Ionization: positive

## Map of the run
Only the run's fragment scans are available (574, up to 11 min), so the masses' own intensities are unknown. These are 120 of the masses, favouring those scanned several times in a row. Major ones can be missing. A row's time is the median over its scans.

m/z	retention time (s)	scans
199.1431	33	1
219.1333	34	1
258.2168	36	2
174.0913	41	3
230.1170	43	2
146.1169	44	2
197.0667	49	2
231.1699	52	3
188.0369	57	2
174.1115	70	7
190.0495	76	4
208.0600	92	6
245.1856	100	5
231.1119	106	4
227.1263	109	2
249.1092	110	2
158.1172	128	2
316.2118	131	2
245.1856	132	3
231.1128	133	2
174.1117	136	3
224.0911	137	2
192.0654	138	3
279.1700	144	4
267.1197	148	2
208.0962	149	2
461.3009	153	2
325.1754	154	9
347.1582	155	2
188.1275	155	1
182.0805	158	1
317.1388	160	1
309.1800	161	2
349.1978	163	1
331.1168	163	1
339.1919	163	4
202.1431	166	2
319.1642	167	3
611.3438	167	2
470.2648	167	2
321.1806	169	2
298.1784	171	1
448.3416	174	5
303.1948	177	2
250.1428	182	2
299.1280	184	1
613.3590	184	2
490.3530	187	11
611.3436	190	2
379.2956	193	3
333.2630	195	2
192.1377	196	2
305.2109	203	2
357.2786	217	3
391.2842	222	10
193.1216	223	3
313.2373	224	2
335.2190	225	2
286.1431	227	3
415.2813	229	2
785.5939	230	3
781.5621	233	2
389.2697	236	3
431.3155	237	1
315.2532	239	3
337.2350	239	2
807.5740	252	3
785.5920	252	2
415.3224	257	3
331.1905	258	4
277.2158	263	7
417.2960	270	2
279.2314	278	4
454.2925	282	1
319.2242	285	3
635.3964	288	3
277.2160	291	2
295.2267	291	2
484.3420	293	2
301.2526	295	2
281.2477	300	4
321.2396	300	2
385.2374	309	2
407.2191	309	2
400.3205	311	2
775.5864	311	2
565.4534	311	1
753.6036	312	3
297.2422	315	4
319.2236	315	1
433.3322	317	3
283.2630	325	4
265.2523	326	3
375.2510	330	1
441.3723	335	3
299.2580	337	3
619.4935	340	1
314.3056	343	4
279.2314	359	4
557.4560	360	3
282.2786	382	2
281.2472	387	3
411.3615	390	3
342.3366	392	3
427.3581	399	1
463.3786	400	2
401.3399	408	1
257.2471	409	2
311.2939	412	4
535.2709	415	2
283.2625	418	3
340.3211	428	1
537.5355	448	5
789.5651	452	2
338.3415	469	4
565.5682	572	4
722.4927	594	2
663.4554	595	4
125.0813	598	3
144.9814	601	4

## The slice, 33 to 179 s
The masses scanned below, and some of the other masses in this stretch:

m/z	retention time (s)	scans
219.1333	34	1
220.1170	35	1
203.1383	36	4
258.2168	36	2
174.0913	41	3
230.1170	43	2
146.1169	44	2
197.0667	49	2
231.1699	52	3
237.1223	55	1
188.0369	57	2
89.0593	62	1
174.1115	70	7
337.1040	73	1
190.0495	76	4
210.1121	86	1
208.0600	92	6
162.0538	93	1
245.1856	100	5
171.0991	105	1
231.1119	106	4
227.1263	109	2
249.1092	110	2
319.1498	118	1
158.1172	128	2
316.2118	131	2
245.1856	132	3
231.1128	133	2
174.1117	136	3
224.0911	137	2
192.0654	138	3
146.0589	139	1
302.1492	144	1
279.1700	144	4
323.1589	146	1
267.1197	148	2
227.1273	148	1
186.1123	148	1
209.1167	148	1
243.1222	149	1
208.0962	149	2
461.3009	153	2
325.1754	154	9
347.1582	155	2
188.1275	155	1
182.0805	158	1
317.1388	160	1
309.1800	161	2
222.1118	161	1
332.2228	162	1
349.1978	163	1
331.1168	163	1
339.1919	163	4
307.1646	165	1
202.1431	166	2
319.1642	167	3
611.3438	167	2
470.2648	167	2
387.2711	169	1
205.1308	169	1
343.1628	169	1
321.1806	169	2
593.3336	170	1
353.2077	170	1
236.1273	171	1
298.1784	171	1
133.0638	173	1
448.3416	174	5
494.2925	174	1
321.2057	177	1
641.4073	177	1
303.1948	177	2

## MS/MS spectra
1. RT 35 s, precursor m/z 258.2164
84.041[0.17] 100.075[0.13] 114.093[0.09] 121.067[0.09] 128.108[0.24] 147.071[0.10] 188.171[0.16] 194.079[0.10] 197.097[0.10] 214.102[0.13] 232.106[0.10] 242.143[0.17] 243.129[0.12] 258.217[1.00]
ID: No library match. Formula: undetermined. Small ions: 128.108 C7H14NO+.

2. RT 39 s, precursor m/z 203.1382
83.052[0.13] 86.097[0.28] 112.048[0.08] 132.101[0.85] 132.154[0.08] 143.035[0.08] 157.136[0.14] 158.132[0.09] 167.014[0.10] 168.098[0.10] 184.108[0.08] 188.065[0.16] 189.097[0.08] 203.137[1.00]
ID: C9H19N2O3+; most likely C9H18N2O3 as [M+H]+. No structure assigned. Confidence 0.97.
Chance of each structure for C9H18N2O3 [M+H]+: Ala-Leu, CC(C)CC(NC(=O)C(C)N)C(=O)O (38%); Ala-Ile, CCC(C)C(NC(=O)C(C)N)C(=O)O (25%); not listed (37%)
Peak formulas, by exact mass: 86.097 C5H12N+ (loss of C4H7NO3); 132.101 C6H14NO2+ (loss of C3H5NO); 203.137 precursor

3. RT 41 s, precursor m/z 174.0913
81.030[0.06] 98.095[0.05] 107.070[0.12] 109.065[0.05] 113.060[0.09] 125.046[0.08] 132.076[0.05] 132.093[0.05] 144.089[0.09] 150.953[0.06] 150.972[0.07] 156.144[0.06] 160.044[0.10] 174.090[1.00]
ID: Best ion formula, uncertain: C11H12NO+. A better scan would help confirm this.

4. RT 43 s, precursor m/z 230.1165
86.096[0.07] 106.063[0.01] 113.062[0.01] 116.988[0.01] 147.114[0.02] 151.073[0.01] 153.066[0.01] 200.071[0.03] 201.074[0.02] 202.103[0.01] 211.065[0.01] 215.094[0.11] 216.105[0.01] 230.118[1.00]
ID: The ion is C14H16NO2+. A better scan would help confirm this.

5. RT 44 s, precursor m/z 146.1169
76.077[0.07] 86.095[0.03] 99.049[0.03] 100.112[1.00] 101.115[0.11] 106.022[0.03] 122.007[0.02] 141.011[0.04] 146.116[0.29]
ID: The ion is C7H16NO2+. Confidence 0.91. Likely class: Carboxylic acids and derivatives. A better scan would help confirm this.
Peak formulas, by exact mass: 100.112 C6H14N+ (loss of CH2O2); 146.116 precursor

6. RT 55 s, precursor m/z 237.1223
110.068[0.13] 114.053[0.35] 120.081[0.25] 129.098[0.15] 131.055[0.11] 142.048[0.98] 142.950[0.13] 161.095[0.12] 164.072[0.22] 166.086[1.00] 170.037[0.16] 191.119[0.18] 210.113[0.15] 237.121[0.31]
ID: Tentatively Ala-phe, CC(N)C(=O)NC(Cc1ccccc1)C(=O)O or a related isomer (C12H16N2O3, [M+H]+). Confidence 0.56.
Chance of each structure for C12H16N2O3 [M+H]+: Ala-phe, CC(N)C(=O)NC(Cc1ccccc1)C(=O)O (37%); beta-Ala-Phe, NCCC(=O)NC(Cc1ccccc1)C(=O)O (5%); not listed (58%)
Peak formulas, by exact mass: 120.081 C8H10N+ (loss of C4H7NO3); 161.095 C11H13O+ (loss of CH4N2O2); 164.072 C9H10NO2+ (loss of C3H7NO); 166.086 C9H12NO2+ (loss of C3H5NO); 191.119 C11H15N2O+ (loss of CH2O2); 210.113 C11H16NO3+ (loss of HCN); 237.121 precursor

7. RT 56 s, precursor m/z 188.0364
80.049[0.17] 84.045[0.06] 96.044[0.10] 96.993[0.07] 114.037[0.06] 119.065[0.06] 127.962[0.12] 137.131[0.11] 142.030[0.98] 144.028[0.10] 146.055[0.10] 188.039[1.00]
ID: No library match. Formula: undetermined. Precursor loses CH2O2 to 142.030. Small ions: 84.045 C4H6NO+, 80.049 C5H6N+.

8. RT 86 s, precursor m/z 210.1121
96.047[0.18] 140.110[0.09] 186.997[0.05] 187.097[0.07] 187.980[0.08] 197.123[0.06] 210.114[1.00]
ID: Best ion formula, uncertain: C11H16NO3+.

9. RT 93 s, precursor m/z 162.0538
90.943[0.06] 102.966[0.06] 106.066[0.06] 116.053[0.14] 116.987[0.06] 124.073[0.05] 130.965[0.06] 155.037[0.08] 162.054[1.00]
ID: Best ion formula, uncertain: C9H8NO2+. A better scan would help confirm this.

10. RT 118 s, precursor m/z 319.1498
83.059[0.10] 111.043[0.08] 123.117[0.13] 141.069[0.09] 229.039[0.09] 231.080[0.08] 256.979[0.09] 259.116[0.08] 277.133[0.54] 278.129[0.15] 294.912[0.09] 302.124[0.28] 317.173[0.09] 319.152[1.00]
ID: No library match. Formula: undetermined. Precursor loses NH3 to 302.124. Small ions: 141.069 C11H9+, 123.117 C9H15+.

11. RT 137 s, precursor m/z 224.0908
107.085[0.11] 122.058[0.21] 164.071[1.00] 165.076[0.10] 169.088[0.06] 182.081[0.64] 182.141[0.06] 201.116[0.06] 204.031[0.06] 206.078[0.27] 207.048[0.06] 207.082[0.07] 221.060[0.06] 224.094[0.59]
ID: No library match. Tentative formulas, best first: C11H14NO4+ 0.81. Top candidate: [M+H]+ of C11H13NO4. Assuming C11H14NO4+: assigned product ions: 182.081 C9H12NO3+, 164.071 C9H10NO2+, 107.085 C8H11+.

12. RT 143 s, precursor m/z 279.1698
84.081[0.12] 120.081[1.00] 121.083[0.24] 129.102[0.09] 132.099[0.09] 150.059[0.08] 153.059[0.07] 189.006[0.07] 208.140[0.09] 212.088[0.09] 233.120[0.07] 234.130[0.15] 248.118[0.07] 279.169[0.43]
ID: C15H23N2O3+; most likely C15H22N2O3 as [M+H]+. No structure assigned. Confidence 0.99.
Chance of each structure for C15H22N2O3 [M+H]+: Phenylalanylisoleucine, CCC(C)C(NC(=O)C(N)Cc1ccccc1)C(=O)O (10%); CC(C)(C)C(NC(=O)C(N)Cc1ccccc1)C(=O)O (4%); not listed (86%)
Peak formulas, by exact mass: 84.081 C5H10N+ (loss of C10H13NO3); 120.081 C8H10N+ (loss of C7H13NO3); 129.102 C6H13N2O+ (loss of C9H10O2); 279.169 precursor

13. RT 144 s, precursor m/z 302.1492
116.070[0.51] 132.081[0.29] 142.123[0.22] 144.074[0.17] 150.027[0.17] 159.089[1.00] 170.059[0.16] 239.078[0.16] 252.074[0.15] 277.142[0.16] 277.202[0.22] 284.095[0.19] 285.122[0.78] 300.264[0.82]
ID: Tentatively trp-pro, NC(Cc1c[nH]c2ccccc12)C(=O)N1CCCC1C(=O)O or a related isomer (C16H19N3O3, [M+H]+). Confidence 0.67.
Peak formulas, by exact mass: 116.070 C5H10NO2+ (loss of C11H10N2O); 132.081 C9H10N+ (loss of C7H10N2O3); 142.123 C8H16NO+ (loss of C8H4N2O2); 170.059 C11H8NO+ (loss of C5H12N2O2); 277.142 C14H19N3O3+•; 285.122 C16H17N2O3+ (loss of NH3)

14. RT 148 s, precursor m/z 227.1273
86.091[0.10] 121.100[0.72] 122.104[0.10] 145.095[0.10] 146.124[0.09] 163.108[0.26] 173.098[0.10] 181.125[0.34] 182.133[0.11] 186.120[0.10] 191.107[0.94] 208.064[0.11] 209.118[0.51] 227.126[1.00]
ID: The ion is C12H19O4+. Confidence 0.97.
Peak formulas, by exact mass: 121.100 C9H13+ (loss of C3H6O4); 191.107 C12H15O2+ (loss of 2 H2O); 209.118 C12H17O3+ (loss of H2O); 227.126 precursor

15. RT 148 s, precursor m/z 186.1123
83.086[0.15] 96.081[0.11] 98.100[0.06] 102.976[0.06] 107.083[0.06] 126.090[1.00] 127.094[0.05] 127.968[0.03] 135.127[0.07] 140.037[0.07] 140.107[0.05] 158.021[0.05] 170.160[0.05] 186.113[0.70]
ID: C9H16NO3+; most likely C9H15NO3 as [M+H]+. No structure assigned. A better scan would help confirm this. Confidence 0.85.
Peak formulas, by exact mass: 83.086 C6H11+ (loss of C3H5NO3); 96.081 C6H10N+ (loss of C3H6O3); 126.090 C7H12NO+ (loss of C2H4O2); 140.107 C8H14NO+ (loss of CH2O2); 186.113 precursor

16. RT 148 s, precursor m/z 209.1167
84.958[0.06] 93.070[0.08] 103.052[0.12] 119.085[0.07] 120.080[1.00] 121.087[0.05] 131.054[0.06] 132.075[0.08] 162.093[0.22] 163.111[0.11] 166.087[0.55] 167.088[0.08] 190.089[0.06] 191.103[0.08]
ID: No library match. Formula: undetermined. Precursor loses CH2O2 to 163.111. Small ions: 119.085 C9H11+, 93.070 C7H9+.

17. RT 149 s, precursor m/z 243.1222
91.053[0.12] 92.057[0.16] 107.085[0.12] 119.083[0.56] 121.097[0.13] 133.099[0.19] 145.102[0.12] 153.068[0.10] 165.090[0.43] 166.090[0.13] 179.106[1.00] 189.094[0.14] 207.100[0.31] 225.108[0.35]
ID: The ion is C12H19O5+. Another ion of the same compound would help confirm this. Confidence 0.93.
Peak formulas, by exact mass: 91.053 C7H7+ (loss of C5H12O5); 107.085 C8H11+ (loss of C4H8O5); 145.102 C11H13+; 165.090 C10H13O2+ (loss of C2H6O3); 179.106 C11H15O2+ (loss of CH2O2 + H2O); 207.100 C12H15O3+ (loss of 2 H2O)

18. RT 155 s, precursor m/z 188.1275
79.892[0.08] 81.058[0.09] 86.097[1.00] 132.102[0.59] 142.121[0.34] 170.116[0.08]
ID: C9H18NO3+; most likely C9H17NO3 as [M+H]+. No structure assigned. Confidence 0.97.
Chance of each structure for C9H17NO3 [M+H]+: 4-methyl-2-(propanoylamino)pentanoic acid, CCC(=O)NC(CC(C)C)C(=O)O (21%); not listed (79%)
Peak formulas, by exact mass: 86.097 C5H12N+ (loss of C4H6O3); 132.102 C6H14NO2+ (loss of C3H4O)

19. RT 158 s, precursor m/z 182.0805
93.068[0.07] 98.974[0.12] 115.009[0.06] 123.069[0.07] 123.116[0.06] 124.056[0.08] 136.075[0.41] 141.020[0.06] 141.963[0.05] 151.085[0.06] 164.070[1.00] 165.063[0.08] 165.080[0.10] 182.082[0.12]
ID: C9H12NO3+; most likely C9H11NO3 as [M+H]+. No structure assigned. A better scan would help confirm this. Confidence 0.92.
Peak formulas, by exact mass: 136.075 C8H10NO+ (loss of CH2O2); 164.070 C9H10NO2+ (loss of H2O); 182.082 precursor

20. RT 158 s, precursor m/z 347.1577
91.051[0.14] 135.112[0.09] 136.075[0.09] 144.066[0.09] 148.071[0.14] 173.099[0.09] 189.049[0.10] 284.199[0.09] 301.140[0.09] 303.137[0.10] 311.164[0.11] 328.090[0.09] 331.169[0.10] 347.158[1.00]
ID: Best ion formula, uncertain: C16H24N2NaO5+. Another ion of the same compound would help confirm this.

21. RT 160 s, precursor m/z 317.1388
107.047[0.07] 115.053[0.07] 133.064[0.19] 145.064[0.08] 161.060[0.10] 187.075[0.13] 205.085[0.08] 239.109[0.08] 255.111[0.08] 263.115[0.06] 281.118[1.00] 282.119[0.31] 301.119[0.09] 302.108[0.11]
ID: C18H21O5+; most likely C18H20O5 as [M+H]+. No structure assigned. A better scan would help confirm this. Confidence 0.72.
Peak formulas, by exact mass: 133.064 C9H9O+ (loss of C9H12O4); 145.064 C10H9O+ (loss of C8H12O4); 161.060 C10H9O2+ (loss of C8H12O3); 187.075 C12H11O2+ (loss of C6H10O3); 205.085 C12H13O3+ (loss of C6H8O2); 281.118 C18H17O3+ (loss of 2 H2O)

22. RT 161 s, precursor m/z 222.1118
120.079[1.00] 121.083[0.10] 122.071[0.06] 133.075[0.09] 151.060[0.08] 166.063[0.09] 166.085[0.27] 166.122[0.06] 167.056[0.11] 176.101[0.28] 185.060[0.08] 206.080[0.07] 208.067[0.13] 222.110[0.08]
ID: The ion is C12H16NO3+. A better scan would help confirm this.

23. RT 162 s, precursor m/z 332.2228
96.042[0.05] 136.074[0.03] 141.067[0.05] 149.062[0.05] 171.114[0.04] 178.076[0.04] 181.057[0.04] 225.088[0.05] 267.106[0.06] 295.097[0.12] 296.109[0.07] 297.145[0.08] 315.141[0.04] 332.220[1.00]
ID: Best ion formula, uncertain: C20H30NO3+.

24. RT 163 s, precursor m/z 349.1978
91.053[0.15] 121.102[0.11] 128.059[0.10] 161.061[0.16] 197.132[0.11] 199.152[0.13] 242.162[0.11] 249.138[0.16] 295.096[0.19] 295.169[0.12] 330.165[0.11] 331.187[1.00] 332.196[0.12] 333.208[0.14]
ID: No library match. Formula: undetermined. Precursor loses H2O to 331.187.

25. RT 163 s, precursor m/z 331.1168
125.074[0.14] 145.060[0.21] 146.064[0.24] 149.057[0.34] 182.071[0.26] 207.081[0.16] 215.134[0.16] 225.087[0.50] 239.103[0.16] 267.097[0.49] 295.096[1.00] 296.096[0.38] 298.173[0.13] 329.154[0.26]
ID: Best ion formula, uncertain: C18H19O6+. This spectrum alone may not be enough to confirm it. Much of the strong signal is not assigned to this ion.

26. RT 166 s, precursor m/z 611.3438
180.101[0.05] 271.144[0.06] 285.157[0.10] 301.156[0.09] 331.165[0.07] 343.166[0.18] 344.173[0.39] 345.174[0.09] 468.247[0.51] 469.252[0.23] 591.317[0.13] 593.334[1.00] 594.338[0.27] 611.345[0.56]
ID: C33H47N4O7+; most likely C33H46N4O7 as [M+H]+. No structure assigned. Confidence 0.95. Likely class: Tetrapyrroles and derivatives.
Chance of each structure for C33H46N4O7 [M+H]+: CCC1C(C=C2NC(Cc3[nH]c(CC4NC(=O)C(C(C)O)=C4C)c(C)c3CCC(=O)O)=C(CCC(=O)O)C2C)NC(=O)C1C (6%); CC=C1C(O)NC(Cc2[nH]c(C=c3[nH]c(=C(O)C4NC(=O)C(C)C4CC)c(C)c3CCC(=O)O)c(CCC(=O)O)c2C)C1C (6%); not listed (88%)
Peak formulas, by exact mass: 180.101 C10H14NO2+; 271.144 C16H19N2O2+; 301.156 C17H21N2O3+; 331.165 C18H23N2O4+; 343.166 C19H23N2O4+; 344.173 C19H24N2O4+•; 468.247 C26H34N3O5+ (loss of C7H13NO2); 593.334 C33H45N4O6+ (loss of H2O); 611.345 precursor

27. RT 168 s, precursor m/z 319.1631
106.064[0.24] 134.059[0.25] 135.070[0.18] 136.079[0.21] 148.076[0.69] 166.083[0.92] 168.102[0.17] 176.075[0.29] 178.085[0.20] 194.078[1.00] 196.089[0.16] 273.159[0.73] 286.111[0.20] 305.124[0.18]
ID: Best ion formula, uncertain: C17H23N2O4+. A better scan would help confirm this. Much of the strong signal is not assigned to this ion.

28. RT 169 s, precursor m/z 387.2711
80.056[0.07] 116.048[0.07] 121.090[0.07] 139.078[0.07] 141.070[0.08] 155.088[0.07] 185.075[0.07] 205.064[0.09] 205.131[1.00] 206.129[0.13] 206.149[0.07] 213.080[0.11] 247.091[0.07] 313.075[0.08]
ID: Best ion formula, uncertain: C20H36N4NaO2+. A better scan would help confirm this. Confidence 0.88.
Peak formulas, by exact mass: 116.048 C6H7NNa+; 141.070 C11H9+; 205.131 C10H18N2NaO+ (loss of C10H18N2O); 206.129 C11H16N3O+ (loss of C9H20NNaO)

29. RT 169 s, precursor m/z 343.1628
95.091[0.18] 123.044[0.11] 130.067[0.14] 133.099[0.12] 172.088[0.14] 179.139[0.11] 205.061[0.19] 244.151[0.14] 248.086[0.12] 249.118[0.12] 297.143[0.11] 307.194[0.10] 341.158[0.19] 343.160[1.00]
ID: The ion is C17H24N2NaO4+. Another ion of the same compound would help confirm this.

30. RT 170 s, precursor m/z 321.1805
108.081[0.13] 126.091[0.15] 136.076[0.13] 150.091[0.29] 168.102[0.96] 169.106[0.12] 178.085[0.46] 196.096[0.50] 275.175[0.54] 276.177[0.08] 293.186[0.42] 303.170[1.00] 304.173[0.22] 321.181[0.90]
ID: The ion is C17H25N2O4+. Confidence 1.00.
Peak formulas, by exact mass: 108.081 C7H10N+; 126.091 C7H12NO+ (loss of C10H13NO3); 136.076 C8H10NO+ (loss of C9H15NO3); 150.091 C9H12NO+ (loss of C8H13NO3); 168.102 C9H14NO2+ (loss of C8H11NO2); 178.085 C10H12NO2+ (loss of C7H13NO2); 196.096 C10H14NO3+ (loss of C7H11NO); 275.175 C16H23N2O2+ (loss of CH2O2); 293.186 C16H25N2O3+ (loss of CO); 303.170 C17H23N2O3+ (loss of H2O); 321.181 precursor

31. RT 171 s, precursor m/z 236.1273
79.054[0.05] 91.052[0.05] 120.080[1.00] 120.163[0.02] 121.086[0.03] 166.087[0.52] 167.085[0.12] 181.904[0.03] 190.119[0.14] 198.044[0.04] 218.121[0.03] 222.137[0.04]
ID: C13H17NO3, seen as [M+H]+. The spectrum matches Phe-C4:0, CCCC(=O)NC(Cc1ccccc1)C(=O)O (MSI level 2).
Peak formulas, by exact mass: 120.080 C8H10N+ phenylalanine immonium

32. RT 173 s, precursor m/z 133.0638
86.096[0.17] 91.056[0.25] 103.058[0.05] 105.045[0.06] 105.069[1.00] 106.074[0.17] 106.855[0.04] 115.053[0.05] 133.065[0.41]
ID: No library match. Formula: undetermined. Precursor loses CO to 105.069. Small ions: 105.069 C8H9+, 86.096 C5H12N+. Often a marker: 86.096 (leucine or isoleucine immonium); isomers are possible.

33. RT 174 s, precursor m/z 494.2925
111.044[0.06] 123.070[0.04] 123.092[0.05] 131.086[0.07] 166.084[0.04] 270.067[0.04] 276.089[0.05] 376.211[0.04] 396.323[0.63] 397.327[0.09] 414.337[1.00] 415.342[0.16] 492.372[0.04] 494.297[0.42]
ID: C27H44NO5S+; most likely C27H43NO5S as [M+H]+. No structure assigned. Confidence 0.75.
Peak formulas, by exact mass: 111.044 C6H7O2+; 131.086 C10H11+; 276.089 C11H18NO5S+; 414.337 C27H44NO2+ (loss of SO3); 494.297 precursor

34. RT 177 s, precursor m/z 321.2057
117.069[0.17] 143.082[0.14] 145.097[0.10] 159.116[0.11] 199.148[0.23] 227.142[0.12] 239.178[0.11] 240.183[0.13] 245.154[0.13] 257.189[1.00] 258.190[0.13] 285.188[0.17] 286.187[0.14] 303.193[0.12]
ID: C19H29O4+; most likely C19H28O4 as [M+H]+. No structure assigned. Confidence 0.87.
Peak formulas, by exact mass: 117.069 C9H9+; 159.116 C12H15+ (loss of C7H14O4); 199.148 C15H19+ (loss of C4H10O4); 227.142 C16H19O+; 239.178 C18H23+; 245.154 C16H21O2+ (loss of C3H8O2); 257.189 C18H25O+ (loss of CH2O2 + H2O)

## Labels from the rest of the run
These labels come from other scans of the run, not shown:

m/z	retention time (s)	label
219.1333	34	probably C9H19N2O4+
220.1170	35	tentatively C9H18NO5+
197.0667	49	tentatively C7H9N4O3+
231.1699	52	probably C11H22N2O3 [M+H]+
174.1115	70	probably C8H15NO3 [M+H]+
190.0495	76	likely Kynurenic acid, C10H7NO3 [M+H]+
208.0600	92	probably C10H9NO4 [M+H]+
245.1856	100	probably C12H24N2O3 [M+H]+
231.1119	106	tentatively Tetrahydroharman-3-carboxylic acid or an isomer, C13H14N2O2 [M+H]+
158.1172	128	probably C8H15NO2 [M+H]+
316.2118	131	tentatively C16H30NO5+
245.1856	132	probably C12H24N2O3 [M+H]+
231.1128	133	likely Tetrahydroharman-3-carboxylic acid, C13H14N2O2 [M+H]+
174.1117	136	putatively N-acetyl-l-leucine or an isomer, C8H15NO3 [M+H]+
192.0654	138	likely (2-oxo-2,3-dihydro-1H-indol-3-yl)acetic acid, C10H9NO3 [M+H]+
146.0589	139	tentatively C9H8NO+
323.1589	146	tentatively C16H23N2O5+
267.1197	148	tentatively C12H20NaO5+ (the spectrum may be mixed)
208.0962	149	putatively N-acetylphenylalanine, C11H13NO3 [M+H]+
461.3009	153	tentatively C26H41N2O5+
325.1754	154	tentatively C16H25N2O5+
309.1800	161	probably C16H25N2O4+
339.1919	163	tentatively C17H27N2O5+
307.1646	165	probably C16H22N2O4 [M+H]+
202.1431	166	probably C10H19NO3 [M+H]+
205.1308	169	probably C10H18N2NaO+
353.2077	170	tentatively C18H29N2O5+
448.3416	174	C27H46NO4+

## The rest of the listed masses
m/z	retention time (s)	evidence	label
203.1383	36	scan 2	probably C9H18N2O3 [M+H]+
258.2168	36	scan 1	unassigned
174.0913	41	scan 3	tentatively C11H12NO+
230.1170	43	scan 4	probably C14H16NO2+
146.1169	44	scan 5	probably C7H16NO2+
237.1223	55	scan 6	tentatively Ala-phe or an isomer, C12H16N2O3 [M+H]+
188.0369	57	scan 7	unassigned
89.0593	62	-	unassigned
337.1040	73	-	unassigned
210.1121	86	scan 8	tentatively C11H16NO3+
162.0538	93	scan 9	tentatively C9H8NO2+
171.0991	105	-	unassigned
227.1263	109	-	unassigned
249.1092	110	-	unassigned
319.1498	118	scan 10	unassigned
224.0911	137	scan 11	unassigned
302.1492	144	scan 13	tentatively trp-pro or an isomer, C16H19N3O3 [M+H]+
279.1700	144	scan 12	probably C15H22N2O3 [M+H]+
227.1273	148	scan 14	C12H19O4+
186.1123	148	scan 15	probably C9H15NO3 [M+H]+
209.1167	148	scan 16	unassigned
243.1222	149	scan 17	probably C12H19O5+
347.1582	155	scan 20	tentatively C16H24N2NaO5+
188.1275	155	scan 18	probably C9H17NO3 [M+H]+
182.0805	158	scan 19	probably C9H11NO3 [M+H]+
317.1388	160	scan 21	probably C18H20O5 [M+H]+
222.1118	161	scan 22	probably C12H16NO3+
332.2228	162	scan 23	tentatively C20H30NO3+
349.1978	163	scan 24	unassigned
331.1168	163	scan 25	tentatively C18H19O6+ (the spectrum may be mixed)
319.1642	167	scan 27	tentatively C17H23N2O4+ (the spectrum may be mixed)
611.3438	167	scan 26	probably C33H46N4O7 [M+H]+
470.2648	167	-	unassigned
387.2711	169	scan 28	tentatively C20H36N4NaO2+
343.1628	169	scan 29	probably C17H24N2NaO4+
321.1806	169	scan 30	C17H25N2O4+
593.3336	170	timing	probably [M+H-H2O]+ of the molecule that gives 611.3438 (C33H46N4O7)
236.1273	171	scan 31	putatively Phe-C4:0, C13H17NO3 [M+H]+
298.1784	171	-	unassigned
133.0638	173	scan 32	unassigned
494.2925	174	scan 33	probably C27H43NO5S [M+H]+
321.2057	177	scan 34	probably C19H28O4 [M+H]+
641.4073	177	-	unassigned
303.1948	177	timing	probably [M+H-H2O]+ of the molecule that gives 321.2057 (C19H28O4)

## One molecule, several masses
- At 167 s, 2 masses probably come from one molecule, C33H46N4O7: 611.3438 [M+H]+ and 593.3336 [M+H-H2O]+.
- At 177 s, 2 masses probably come from one molecule, C19H28O4: 321.2057 [M+H]+ and 303.1948 [M+H-H2O]+.